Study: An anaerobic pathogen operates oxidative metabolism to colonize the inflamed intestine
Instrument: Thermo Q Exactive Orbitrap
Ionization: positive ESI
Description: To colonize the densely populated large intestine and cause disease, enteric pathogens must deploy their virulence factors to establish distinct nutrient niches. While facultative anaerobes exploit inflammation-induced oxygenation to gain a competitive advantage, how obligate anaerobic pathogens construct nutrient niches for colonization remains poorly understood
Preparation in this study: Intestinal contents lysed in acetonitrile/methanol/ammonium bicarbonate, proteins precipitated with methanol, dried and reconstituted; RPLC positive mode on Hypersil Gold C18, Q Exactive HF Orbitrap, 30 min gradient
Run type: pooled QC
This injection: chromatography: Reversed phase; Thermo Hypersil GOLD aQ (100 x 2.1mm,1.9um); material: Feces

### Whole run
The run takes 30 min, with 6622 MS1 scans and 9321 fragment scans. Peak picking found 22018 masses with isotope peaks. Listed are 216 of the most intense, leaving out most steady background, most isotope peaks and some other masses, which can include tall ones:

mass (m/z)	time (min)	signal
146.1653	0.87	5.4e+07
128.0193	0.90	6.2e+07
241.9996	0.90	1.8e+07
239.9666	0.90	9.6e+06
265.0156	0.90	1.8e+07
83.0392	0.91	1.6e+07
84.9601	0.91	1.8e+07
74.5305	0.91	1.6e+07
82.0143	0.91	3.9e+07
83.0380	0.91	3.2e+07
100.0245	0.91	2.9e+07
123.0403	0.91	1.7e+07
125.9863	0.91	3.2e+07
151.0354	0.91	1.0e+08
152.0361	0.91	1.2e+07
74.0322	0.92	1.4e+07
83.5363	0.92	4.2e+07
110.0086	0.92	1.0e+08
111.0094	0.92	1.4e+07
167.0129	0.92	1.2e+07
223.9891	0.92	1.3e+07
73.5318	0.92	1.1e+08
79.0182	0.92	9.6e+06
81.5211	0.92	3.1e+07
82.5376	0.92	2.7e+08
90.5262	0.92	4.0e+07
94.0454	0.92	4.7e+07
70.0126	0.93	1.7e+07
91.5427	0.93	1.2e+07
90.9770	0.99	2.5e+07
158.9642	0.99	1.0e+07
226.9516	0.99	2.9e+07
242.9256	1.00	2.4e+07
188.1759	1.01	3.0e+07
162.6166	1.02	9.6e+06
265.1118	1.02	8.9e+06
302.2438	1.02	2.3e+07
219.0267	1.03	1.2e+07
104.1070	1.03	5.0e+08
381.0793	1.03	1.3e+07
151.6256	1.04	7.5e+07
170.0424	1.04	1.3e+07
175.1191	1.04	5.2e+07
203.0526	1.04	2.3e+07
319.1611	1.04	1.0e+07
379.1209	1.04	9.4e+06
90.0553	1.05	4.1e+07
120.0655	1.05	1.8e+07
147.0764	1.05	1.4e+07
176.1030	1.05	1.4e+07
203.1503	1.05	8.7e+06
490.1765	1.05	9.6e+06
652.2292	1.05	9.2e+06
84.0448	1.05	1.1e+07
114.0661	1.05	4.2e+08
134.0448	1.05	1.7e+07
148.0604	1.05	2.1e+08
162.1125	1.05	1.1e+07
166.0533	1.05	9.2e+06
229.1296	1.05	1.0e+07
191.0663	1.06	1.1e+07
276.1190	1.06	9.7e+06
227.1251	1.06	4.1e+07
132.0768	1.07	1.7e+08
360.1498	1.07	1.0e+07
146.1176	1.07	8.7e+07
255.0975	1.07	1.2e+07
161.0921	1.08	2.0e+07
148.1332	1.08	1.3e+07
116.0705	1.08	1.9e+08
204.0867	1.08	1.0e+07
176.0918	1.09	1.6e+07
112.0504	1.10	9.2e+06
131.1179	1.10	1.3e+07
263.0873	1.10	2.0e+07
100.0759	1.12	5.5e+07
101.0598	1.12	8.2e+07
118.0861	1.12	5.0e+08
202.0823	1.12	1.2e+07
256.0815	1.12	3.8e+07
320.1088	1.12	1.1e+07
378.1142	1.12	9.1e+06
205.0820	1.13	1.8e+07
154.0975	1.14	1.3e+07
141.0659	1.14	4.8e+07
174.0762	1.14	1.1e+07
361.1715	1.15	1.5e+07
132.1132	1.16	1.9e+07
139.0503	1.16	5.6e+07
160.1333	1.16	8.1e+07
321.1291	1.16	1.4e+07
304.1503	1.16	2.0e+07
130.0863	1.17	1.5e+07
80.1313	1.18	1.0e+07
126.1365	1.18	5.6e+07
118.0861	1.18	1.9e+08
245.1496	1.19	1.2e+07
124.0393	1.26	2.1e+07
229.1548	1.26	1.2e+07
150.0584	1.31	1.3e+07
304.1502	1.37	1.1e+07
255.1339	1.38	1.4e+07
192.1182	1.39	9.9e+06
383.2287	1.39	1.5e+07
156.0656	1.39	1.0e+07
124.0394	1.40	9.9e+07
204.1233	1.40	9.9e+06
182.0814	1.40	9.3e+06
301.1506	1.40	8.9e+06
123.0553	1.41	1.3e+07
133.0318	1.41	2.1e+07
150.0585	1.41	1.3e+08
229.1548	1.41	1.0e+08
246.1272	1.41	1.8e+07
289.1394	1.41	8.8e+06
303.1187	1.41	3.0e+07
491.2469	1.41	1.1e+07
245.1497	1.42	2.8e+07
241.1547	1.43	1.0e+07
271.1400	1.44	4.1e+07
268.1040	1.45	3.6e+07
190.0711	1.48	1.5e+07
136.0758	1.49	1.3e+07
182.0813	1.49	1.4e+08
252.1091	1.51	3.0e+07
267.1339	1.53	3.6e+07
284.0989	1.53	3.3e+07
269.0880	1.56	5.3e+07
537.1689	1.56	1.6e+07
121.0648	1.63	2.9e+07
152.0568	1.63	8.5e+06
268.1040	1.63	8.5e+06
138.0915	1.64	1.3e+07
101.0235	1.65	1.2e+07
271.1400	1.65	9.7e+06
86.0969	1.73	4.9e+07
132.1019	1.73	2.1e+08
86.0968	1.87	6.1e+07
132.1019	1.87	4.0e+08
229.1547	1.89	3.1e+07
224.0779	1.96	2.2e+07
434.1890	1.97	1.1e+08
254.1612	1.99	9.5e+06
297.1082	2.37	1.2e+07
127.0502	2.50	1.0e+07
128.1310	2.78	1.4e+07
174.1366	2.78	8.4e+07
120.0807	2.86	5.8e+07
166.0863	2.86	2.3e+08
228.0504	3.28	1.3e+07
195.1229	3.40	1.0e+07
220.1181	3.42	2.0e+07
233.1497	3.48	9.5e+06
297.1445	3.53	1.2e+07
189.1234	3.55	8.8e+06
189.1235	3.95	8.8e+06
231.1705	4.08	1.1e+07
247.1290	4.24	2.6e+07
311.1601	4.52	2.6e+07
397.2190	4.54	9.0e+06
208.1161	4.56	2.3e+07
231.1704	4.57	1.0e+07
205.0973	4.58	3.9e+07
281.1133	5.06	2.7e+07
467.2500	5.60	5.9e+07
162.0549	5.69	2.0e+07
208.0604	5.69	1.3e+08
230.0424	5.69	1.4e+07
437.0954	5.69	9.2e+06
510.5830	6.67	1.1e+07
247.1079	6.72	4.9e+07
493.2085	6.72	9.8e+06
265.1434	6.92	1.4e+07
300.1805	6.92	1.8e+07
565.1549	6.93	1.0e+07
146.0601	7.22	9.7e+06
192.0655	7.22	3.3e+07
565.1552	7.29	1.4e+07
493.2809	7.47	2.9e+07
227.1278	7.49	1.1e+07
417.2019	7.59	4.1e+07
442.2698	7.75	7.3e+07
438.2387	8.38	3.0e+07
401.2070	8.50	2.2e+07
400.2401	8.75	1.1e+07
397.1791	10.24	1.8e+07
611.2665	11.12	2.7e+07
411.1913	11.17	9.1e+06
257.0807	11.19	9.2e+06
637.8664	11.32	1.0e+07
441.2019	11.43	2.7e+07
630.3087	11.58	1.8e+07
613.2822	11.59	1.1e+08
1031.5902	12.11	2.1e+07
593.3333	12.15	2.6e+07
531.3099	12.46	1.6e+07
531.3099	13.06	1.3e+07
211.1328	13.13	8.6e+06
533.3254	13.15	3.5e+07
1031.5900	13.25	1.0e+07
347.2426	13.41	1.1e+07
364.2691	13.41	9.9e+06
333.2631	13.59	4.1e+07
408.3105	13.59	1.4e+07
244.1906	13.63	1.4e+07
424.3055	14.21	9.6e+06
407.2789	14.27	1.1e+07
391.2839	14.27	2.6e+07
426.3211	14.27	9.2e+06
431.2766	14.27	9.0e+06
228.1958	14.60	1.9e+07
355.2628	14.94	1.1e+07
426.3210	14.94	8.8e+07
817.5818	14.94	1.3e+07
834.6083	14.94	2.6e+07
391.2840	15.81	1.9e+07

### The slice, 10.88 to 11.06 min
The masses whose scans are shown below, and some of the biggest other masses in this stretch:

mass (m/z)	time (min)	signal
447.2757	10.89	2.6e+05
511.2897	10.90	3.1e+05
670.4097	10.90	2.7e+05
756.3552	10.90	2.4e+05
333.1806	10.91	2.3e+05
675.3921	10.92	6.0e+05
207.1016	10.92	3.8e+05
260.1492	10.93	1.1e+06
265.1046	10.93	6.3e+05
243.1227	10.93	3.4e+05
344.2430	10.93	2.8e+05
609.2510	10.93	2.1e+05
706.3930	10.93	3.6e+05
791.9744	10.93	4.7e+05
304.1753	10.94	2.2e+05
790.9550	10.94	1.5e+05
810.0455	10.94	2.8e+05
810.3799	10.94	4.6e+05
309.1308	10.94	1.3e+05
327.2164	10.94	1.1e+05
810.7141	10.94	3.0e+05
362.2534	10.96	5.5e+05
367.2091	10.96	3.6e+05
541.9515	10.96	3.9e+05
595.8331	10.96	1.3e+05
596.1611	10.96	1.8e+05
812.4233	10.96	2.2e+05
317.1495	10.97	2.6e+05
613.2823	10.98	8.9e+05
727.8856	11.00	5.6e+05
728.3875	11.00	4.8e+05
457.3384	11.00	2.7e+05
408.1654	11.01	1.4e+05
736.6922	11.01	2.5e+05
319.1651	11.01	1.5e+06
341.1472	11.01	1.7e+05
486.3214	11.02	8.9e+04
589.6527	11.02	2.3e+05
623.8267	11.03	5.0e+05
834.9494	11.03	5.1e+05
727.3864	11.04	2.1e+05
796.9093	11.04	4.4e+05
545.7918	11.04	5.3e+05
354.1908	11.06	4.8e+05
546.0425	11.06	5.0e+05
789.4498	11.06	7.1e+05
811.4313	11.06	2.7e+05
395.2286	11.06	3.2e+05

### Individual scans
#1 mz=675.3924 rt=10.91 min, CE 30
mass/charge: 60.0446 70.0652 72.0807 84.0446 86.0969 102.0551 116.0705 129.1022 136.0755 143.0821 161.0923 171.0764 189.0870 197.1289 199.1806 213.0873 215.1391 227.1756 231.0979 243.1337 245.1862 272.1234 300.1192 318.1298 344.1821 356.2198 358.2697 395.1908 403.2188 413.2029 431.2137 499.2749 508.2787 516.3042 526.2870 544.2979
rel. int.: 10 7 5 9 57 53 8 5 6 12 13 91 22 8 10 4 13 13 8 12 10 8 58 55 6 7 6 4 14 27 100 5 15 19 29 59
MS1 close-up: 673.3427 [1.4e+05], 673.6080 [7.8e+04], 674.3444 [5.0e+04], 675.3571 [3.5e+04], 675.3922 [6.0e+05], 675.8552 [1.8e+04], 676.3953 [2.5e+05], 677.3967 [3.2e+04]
Ion C30H55N6O11+, likely [M+H]+ of C30H54N6O11; structure open. Likely class: Carboxylic acids and derivatives.
Peak formulas, by exact mass:
  60.0446 C2H6NO+
  70.0652 C4H8N+
  72.0807 C4H10N+
  84.0446 C4H6NO+
  86.0969 C5H12N+
  102.0551 C4H8NO2+
  116.0705 C5H10NO2+
  129.1022 C6H13N2O+
  136.0755 C8H10NO+
  143.0821 C6H11N2O2+
  161.0923 C6H13N2O3+
  171.0764 C7H11N2O3+
  189.0870 C7H13N2O4+
  197.1289 C10H17N2O2+
  199.1806 C11H23N2O+
  215.1391 C10H19N2O3+
  227.1756 C12H23N2O2+
  231.0979 C9H15N2O5+
  243.1337 C11H19N2O4+
  245.1862 C12H25N2O3+
  272.1234 C11H18N3O5+
  300.1192 C12H18N3O6+
  318.1298 C12H20N3O7+
  344.1821 C15H26N3O6+
  358.2697 C18H36N3O4+
  395.1908 C17H31O10+
  431.2137 C18H31N4O8+
  499.2749 C23H39N4O8+
  508.2787 C26H40N2O8+•
  516.3042 C23H42N5O8+
  526.2870 C24H40N5O8+
  544.2979 C24H42N5O9+

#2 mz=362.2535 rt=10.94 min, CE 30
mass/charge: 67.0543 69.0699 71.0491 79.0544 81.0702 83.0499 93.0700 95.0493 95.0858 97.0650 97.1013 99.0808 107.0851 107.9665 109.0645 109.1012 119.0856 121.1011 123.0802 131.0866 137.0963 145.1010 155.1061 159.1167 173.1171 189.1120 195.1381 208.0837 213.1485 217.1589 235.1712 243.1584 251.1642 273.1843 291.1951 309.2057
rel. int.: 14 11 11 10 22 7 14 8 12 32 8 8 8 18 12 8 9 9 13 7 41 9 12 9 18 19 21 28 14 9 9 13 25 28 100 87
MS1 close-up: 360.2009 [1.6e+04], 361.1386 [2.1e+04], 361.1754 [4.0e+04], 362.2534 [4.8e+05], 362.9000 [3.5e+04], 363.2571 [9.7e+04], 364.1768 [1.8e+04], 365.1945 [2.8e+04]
Ion C18H36NO6+, likely [M+NH4]+ of C18H32O6; structure open.
Peak formulas, by exact mass:
  67.0543 C5H7+
  69.0699 C5H9+
  71.0491 C4H7O+
  79.0544 C6H7+
  81.0702 C6H9+
  83.0499 C5H7O+
  93.0700 C7H9+
  95.0493 C6H7O+
  95.0858 C7H11+
  97.0650 C6H9O+
  97.1013 C7H13+
  99.0808 C6H11O+
  107.0851 C8H11+
  109.0645 C7H9O+
  109.1012 C8H13+
  119.0856 C9H11+
  121.1011 C9H13+
  123.0802 C8H11O+
  131.0866 C10H11+
  137.0963 C9H13O+
  145.1010 C11H13+
  155.1061 C9H15O2+
  159.1167 C12H15+
  173.1171 C9H17O3+
  189.1120 C9H17O4+
  195.1381 C12H19O2+
  213.1485 C12H21O3+
  217.1589 C15H21O+
  243.1584 C13H23O4+
  251.1642 C15H23O3+
  273.1843 C18H25O2+
  291.1951 C18H27O3+
  309.2057 C18H29O4+ (loss of 2 H2O + NH3)
Chance of each structure for C18H32O6 [M+NH4]+:
  6% delta10-13-PhytoF, CCC1OC(C(O)C=CC(O)CCCCCCCC(=O)O)CC1O
  6% delta14-10-PhytoF, CCC(O)C=CC1OC(C(O)CCCCCCCC(=O)O)CC1O
  5% delta14-9-PhytoF, CCC(O)C=CC(O)C1CC(O)C(CCCCCCCC(=O)O)O1
  4% FA 18:2+4O, CCC(O)C1CC(O)C(C=CC(O)CCCCCCCC(=O)O)O1
  79% something else

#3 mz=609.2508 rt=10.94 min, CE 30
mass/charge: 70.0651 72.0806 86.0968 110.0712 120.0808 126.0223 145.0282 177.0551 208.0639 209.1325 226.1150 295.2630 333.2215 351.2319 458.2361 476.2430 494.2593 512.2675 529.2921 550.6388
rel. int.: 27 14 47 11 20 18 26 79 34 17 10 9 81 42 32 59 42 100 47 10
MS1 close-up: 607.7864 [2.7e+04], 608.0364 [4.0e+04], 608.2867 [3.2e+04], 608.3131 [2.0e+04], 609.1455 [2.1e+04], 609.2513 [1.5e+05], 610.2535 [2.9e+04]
By mass alone: 120.0808 C8H10N+, 110.0712 C5H8N3+, 86.0968 C5H12N+, 72.0806 C4H10N+, 70.0651 C4H8N+. Possible markers: 120.0808 (phenylalanine immonium), 86.0968 (leucine or isoleucine immonium), 70.0651 (proline immonium).

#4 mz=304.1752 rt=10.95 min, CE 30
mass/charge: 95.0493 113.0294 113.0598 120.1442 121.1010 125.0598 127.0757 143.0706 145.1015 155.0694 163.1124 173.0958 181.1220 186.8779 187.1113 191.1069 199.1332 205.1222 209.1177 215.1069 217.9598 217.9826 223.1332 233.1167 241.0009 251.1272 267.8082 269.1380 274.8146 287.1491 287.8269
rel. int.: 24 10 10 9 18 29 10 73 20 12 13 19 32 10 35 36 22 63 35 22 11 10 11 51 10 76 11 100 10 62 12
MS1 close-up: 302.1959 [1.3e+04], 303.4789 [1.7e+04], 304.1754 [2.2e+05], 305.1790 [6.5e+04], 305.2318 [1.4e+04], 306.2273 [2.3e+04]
Ion C14H26NO6+, likely [M+NH4]+ of C14H22O6; structure open.
Peak formulas, by exact mass:
  95.0493 C6H7O+
  113.0598 C6H9O2+
  121.1010 C9H13+
  125.0598 C7H9O2+
  127.0757 C7H11O2+
  143.0706 C7H11O3+
  145.1015 C11H13+
  155.0694 C8H11O3+
  163.1124 C11H15O+
  173.0958 C12H13O+
  181.1220 C11H17O2+
  187.1113 C13H15O+
  191.1069 C12H15O2+
  199.1332 C11H19O3+
  205.1222 C13H17O2+
  209.1177 C12H17O3+
  215.1069 C14H15O2+
  223.1332 C13H19O3+
  233.1167 C14H17O3+
  251.1272 C14H19O4+ (loss of 2 H2O + NH3)
  269.1380 C14H21O5+ (loss of H2O + NH3)
  287.1491 C14H23O6+ (loss of NH3)

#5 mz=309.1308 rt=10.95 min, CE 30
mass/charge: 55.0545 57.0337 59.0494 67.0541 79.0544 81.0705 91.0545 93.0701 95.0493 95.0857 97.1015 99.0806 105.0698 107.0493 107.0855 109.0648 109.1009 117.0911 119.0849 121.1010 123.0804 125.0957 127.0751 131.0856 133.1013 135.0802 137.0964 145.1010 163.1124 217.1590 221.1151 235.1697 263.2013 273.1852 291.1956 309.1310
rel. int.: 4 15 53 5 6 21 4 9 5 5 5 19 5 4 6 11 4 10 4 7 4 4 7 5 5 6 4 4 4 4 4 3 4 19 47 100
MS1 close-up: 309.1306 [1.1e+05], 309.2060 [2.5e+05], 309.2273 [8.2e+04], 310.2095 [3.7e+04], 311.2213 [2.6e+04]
Appears at about the same time as scan 4, and together they fit one molecule, C14H22O6, as [M+NH4]+ there and [M+Na]+ here. That would make the ion C14H22NaO6+.
Peak formulas, by exact mass:
  55.0545 C4H7+
  57.0337 C3H5O+
  59.0494 C3H7O+
  67.0541 C5H7+
  79.0544 C6H7+
  81.0705 C6H9+
  91.0545 C7H7+
  93.0701 C7H9+
  95.0493 C6H7O+
  95.0857 C7H11+
  97.1015 C7H13+
  99.0806 C6H11O+
  105.0698 C8H9+
  107.0493 C7H7O+
  107.0855 C8H11+
  109.0648 C7H9O+
  109.1009 C8H13+
  117.0911 C6H13O2+
  119.0849 C9H11+
  121.1010 C9H13+
  123.0804 C8H11O+
  125.0957 C8H13O+
  127.0751 C7H11O2+
  131.0856 C10H11+
  133.1013 C10H13+
  135.0802 C9H11O+
  137.0964 C9H13O+
  145.1010 C11H13+
  163.1124 C11H15O+
  221.1151 C11H18NaO3+ (loss of C3H4O3)
  309.1310 C14H22NaO6+ precursor

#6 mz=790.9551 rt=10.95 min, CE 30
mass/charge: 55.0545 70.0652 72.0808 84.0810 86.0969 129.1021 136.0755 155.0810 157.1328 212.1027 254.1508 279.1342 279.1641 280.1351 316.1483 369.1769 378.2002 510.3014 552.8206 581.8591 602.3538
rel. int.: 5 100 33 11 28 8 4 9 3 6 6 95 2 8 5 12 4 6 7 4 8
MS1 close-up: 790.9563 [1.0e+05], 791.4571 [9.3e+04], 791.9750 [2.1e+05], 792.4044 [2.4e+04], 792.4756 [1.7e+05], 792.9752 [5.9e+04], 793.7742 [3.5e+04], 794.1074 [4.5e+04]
By mass alone: 129.1021 C6H13N2O+, 86.0969 C5H12N+, 84.0810 C5H10N+, 72.0808 C4H10N+, 70.0652 C4H8N+, 55.0545 C4H7+. Possible markers: 86.0969 (leucine or isoleucine immonium), 70.0652 (proline immonium).

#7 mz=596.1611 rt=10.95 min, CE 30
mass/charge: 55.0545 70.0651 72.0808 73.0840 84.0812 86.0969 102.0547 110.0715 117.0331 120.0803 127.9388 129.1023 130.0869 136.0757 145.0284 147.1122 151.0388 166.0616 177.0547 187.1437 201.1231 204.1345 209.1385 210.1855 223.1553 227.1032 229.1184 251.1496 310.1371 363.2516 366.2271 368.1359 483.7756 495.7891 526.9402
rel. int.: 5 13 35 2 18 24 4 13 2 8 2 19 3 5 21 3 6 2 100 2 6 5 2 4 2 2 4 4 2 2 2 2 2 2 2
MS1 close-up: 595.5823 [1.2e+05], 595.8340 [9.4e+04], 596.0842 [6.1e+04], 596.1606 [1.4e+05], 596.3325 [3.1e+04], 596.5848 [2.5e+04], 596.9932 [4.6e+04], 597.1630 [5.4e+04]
Composition C26H30NO15+; not identified further.
Peak formulas, by exact mass:
  55.0545 C4H7+
  145.0284 C9H5O2+
  151.0388 C8H7O3+
  177.0547 C10H9O3+

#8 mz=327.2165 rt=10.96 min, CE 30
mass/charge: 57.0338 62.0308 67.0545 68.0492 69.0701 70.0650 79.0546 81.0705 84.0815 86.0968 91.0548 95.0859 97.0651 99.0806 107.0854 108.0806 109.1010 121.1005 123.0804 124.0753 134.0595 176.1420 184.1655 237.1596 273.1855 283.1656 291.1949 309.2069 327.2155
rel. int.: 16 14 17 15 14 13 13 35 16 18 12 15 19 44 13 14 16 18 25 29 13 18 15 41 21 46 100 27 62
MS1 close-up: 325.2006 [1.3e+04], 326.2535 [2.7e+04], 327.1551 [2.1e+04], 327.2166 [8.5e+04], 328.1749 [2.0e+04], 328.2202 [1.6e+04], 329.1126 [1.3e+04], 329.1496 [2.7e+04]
Losses from the precursor: H2O to 309.2069, 2 H2O to 291.1949, 3 H2O to 273.1855. By mass alone: 124.0753 C7H10NO+, 123.0804 C8H11O+, 109.1010 C8H13+, 108.0806 C7H10N+, 107.0854 C8H11+, 99.0806 C6H11O+, 97.0651 C6H9O+, 95.0859 C7H11+, 86.0968 C5H12N+, 81.0705 C6H9+, 79.0546 C6H7+, 70.0650 C4H8N+, 69.0701 C5H9+, 68.0492 C4H6N+, 67.0545 C5H7+, 57.0338 C3H5O+. Possible markers: 86.0968 (leucine or isoleucine immonium).

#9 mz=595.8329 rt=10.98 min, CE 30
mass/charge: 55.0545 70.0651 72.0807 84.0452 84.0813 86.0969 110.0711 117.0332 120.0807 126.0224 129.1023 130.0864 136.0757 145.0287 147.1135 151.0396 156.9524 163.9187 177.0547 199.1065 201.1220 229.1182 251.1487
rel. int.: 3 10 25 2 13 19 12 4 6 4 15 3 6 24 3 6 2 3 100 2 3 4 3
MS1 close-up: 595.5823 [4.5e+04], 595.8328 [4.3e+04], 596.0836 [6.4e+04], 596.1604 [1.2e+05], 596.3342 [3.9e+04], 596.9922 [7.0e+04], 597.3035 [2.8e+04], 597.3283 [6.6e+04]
By mass alone: 136.0757 C8H10NO+, 129.1023 C6H13N2O+, 120.0807 C8H10N+, 110.0711 C5H8N3+, 86.0969 C5H12N+, 84.0813 C5H10N+, 72.0807 C4H10N+, 70.0651 C4H8N+. Possible markers: 86.0969 (leucine or isoleucine immonium). The spectrum may be mixed.

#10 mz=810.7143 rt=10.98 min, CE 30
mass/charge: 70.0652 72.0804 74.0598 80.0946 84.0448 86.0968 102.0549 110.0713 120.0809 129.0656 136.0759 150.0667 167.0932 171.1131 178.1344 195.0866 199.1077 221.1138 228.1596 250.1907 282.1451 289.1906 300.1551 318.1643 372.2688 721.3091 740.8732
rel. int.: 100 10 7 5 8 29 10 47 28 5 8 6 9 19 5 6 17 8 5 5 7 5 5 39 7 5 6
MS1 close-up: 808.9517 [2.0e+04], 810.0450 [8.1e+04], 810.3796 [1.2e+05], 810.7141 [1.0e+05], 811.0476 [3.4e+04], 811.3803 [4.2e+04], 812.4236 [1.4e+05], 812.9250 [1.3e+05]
By mass alone: 171.1131 C8H15N2O2+, 167.0932 C7H11N4O+, 136.0759 C8H10NO+, 120.0809 C8H10N+, 110.0713 C5H8N3+, 102.0549 C4H8NO2+, 86.0968 C5H12N+, 84.0448 C4H6NO+, 74.0598 C3H8NO+, 72.0804 C4H10N+, 70.0652 C4H8N+. Possible markers: 120.0809 (phenylalanine immonium), 110.0713 (histidine immonium), 86.0968 (leucine or isoleucine immonium). The spectrum may be mixed.

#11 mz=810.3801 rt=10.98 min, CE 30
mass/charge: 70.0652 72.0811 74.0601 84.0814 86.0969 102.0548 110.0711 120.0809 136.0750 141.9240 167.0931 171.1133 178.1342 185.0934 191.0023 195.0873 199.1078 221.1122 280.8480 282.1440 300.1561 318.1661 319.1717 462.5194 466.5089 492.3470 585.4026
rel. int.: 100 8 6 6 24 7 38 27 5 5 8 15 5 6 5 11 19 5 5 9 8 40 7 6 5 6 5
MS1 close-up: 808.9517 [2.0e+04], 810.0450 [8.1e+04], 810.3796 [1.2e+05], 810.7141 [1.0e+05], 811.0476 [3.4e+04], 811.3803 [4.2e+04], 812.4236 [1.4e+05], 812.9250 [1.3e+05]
Composition C38H57KN7O10+; not identified further. Another ion of the same compound would help confirm this.
Peak formulas, by exact mass:
  70.0652 C4H8N+
  72.0811 C4H10N+
  74.0601 C3H8NO+
  84.0814 C5H10N+
  86.0969 C5H12N+
  102.0548 C4H8NO2+
  110.0711 C5H8N3+
  120.0809 C8H10N+
  136.0750 C8H10NO+
  167.0931 C7H11N4O+
  171.1133 C8H15N2O2+
  178.1342 C10H16N3+
  185.0934 C8H18KO2+
  282.1440 C9H21KN7O+
  585.4026 C33H53N4O5+

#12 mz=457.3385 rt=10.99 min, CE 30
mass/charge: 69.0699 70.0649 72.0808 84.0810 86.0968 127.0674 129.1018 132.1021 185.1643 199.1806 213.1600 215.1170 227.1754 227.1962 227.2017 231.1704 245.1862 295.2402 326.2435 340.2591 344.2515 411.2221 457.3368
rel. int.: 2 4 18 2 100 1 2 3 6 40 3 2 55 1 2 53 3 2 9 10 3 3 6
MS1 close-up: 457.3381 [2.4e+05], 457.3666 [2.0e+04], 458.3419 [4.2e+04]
Ion C23H45N4O5+, likely [M+H]+ of C23H44N4O5; structure open.
Peak formulas, by exact mass:
  70.0649 C4H8N+
  72.0808 C4H10N+
  86.0968 C5H12N+
  185.1643 C10H21N2O+
  199.1806 C11H23N2O+
  227.1754 C12H23N2O2+
  231.1704 C11H23N2O3+
  326.2435 C17H32N3O3+
  340.2591 C18H34N3O3+
  457.3368 C23H45N4O5+ precursor

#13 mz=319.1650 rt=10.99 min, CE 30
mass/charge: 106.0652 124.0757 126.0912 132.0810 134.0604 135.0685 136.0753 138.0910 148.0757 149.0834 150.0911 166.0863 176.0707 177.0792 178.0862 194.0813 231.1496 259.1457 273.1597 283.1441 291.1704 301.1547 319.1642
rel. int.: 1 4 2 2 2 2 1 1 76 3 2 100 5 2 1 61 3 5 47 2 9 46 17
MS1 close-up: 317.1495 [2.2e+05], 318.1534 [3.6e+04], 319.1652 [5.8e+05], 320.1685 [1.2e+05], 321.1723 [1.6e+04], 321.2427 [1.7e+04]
Ion C17H23N2O4+, likely [M+H]+ of C17H22N2O4; structure open.
Peak formulas, by exact mass:
  124.0757 C7H10NO+
  148.0757 C9H10NO+
  166.0863 C9H12NO2+
  176.0707 C10H10NO2+
  194.0813 C10H12NO3+
  273.1597 C16H21N2O2+ (loss of CH2O2)
  291.1704 C16H23N2O3+ (loss of CO)
  301.1547 C17H21N2O3+ (loss of H2O)
  319.1642 C17H23N2O4+ precursor

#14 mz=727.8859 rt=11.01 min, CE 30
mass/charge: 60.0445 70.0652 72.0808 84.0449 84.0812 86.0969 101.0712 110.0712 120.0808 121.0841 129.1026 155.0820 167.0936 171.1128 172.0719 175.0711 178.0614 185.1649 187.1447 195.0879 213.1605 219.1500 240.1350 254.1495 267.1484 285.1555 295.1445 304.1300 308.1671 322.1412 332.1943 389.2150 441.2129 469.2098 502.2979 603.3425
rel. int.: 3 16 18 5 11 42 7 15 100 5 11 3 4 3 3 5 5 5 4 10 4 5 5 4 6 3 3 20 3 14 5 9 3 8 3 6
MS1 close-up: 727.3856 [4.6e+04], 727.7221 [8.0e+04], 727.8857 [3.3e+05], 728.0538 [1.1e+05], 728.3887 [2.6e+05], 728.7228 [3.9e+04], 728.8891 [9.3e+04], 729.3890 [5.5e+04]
By mass alone: 129.1026 C6H13N2O+, 120.0808 C8H10N+, 110.0712 C5H8N3+, 101.0712 C4H9N2O+, 86.0969 C5H12N+, 84.0812 C5H10N+, 84.0449 C4H6NO+, 72.0808 C4H10N+, 70.0652 C4H8N+. Possible markers: 120.0808 (phenylalanine immonium), 86.0969 (leucine or isoleucine immonium), 70.0652 (proline immonium). The spectrum may be mixed.

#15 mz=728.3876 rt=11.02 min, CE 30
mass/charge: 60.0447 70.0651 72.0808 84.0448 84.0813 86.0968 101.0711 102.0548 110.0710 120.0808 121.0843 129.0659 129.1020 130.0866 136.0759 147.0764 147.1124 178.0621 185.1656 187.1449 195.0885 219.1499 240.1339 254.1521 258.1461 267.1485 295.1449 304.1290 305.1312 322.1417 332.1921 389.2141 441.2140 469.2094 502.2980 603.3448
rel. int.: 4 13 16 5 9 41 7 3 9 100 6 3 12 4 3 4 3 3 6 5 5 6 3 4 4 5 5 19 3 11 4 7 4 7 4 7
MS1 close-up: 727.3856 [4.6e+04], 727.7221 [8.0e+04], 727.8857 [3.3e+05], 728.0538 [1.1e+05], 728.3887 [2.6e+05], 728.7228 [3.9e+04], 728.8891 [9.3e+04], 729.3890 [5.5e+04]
By mass alone: 129.1020 C6H13N2O+, 120.0808 C8H10N+, 110.0710 C5H8N3+, 101.0711 C4H9N2O+, 86.0968 C5H12N+, 84.0813 C5H10N+, 84.0448 C4H6NO+, 72.0808 C4H10N+, 70.0651 C4H8N+. Possible markers: 120.0808 (phenylalanine immonium), 86.0968 (leucine or isoleucine immonium). The spectrum may be mixed.

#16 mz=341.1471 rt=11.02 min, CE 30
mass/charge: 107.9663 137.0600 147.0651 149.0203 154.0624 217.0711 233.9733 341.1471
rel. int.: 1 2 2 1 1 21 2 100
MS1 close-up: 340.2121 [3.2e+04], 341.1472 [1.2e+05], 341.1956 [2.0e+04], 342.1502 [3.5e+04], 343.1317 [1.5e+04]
Appears at about the same time as scan 13, and together they fit one molecule, C17H22N2O4, as [M+H]+ there and [M+Na]+ here. That would make the ion C17H22N2NaO4+.
Peak formulas, by exact mass:
  137.0600 C8H9O2+
  147.0651 C6H11O4+
  149.0203 C6H6NaO3+
  154.0624 C9H9NNa+
  217.0711 C10H12NNaO3+•
  341.1471 C17H22N2NaO4+ precursor

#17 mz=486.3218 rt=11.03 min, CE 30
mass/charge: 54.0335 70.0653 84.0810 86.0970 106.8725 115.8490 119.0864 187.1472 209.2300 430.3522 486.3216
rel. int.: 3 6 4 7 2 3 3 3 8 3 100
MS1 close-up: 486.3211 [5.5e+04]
Tentative composition C29H44NO5+. A better scan would help confirm this.
Peak formulas, by exact mass:
  54.0335 C3H4N+
  70.0653 C4H8N+
  84.0810 C5H10N+
  86.0970 C5H12N+
  119.0864 C9H11+
  486.3216 C29H44NO5+ precursor
Chance of each structure:
  17% Cc1ccc(C(C)(C)c2ccc(OCC(O)COCCOCCOC[N+]3(C)CCCC3)cc2)cc1 as [M]+
  3% COC1(OOC2CCC(c3ccccc3OCCN3CCOCC3)CC2)C2CC3CC(C2)CC1C3 as [M+H]+
  80% something else

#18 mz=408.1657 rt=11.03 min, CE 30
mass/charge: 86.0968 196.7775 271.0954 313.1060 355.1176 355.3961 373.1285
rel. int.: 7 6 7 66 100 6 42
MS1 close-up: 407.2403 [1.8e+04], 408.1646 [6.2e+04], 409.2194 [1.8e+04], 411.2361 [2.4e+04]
Ion C20H26NO8+, likely [M+NH4]+ of C20H22O8; structure open.
Peak formulas, by exact mass:
  355.1176 C20H19O6+ (loss of 2 H2O + NH3)
  373.1285 C20H21O7+ (loss of H2O + NH3)
Chance of each structure for C20H22O8 [M+NH4]+:
  19% COc1cc(CCC(=O)O)cc(-c2cc(CCC(=O)O)cc(OC)c2O)c1O
  81% something else

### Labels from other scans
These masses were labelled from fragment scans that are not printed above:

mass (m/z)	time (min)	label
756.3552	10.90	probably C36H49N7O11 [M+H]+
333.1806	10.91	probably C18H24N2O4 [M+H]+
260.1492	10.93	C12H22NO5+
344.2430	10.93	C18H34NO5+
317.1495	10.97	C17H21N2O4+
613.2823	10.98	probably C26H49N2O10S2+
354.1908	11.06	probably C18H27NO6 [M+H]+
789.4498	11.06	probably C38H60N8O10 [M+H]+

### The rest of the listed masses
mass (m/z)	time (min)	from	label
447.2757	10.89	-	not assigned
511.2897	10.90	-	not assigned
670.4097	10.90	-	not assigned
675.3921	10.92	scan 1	probably C30H54N6O11 [M+H]+
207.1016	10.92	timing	probably [M+H-2H2O]+ of the molecule that gives 260.1492 (C12H18O5)
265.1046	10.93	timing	probably [M+Na]+ of the molecule that gives 260.1492 (C12H18O5)
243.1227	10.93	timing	probably [M+H]+ of the molecule that gives 260.1492 (C12H18O5)
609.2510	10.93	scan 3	not assigned
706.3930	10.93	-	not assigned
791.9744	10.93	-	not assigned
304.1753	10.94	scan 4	probably C14H22O6 [M+NH4]+
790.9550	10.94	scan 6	not assigned
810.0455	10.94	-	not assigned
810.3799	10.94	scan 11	probably C38H57KN7O10+
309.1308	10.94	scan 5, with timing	probably [M+Na]+ of the molecule that gives 304.1753 (C14H22O6)
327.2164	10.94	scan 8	not assigned
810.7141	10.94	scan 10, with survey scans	probably an isotope peak of 810.0455
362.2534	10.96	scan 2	probably C18H32O6 [M+NH4]+
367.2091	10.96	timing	probably [M+Na]+ of the molecule that gives 362.2534 (C18H32O6)
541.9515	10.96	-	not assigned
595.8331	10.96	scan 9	not assigned
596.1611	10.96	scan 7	C26H30NO15+
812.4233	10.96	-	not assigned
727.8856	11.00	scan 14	not assigned
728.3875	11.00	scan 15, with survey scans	probably an isotope peak of 727.8856
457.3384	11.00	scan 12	probably C23H44N4O5 [M+H]+
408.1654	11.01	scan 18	probably C20H22O8 [M+NH4]+
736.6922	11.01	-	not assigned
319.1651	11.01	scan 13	probably C17H22N2O4 [M+H]+
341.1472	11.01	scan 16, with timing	probably [M+Na]+ of the molecule that gives 319.1651 (C17H22N2O4)
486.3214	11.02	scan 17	tentatively C29H44NO5+
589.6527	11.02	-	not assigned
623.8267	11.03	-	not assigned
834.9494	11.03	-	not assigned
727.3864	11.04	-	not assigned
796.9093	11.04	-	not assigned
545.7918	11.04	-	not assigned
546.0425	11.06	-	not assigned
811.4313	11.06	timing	probably [M+Na]+ of the molecule that gives 789.4498 (C38H60N8O10)
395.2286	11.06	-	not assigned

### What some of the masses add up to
- At 10.93 min, 4 masses probably come from one molecule, C12H18O5: 260.1492 [M+NH4]+, 243.1227 [M+H]+, 265.1046 [M+Na]+ and 207.1016 [M+H-2H2O]+.
- At 10.94 min, 2 masses probably come from one molecule, C14H22O6: 304.1753 [M+NH4]+ and 309.1308 [M+Na]+.
- At 10.96 min, 2 masses probably come from one molecule, C18H32O6: 362.2534 [M+NH4]+ and 367.2091 [M+Na]+.
- At 11.01 min, 2 masses probably come from one molecule, C17H22N2O4: 319.1651 [M+H]+ and 341.1472 [M+Na]+.
- At 11.06 min, 2 masses probably come from one molecule, C38H60N8O10: 789.4498 [M+H]+ and 811.4313 [M+Na]+.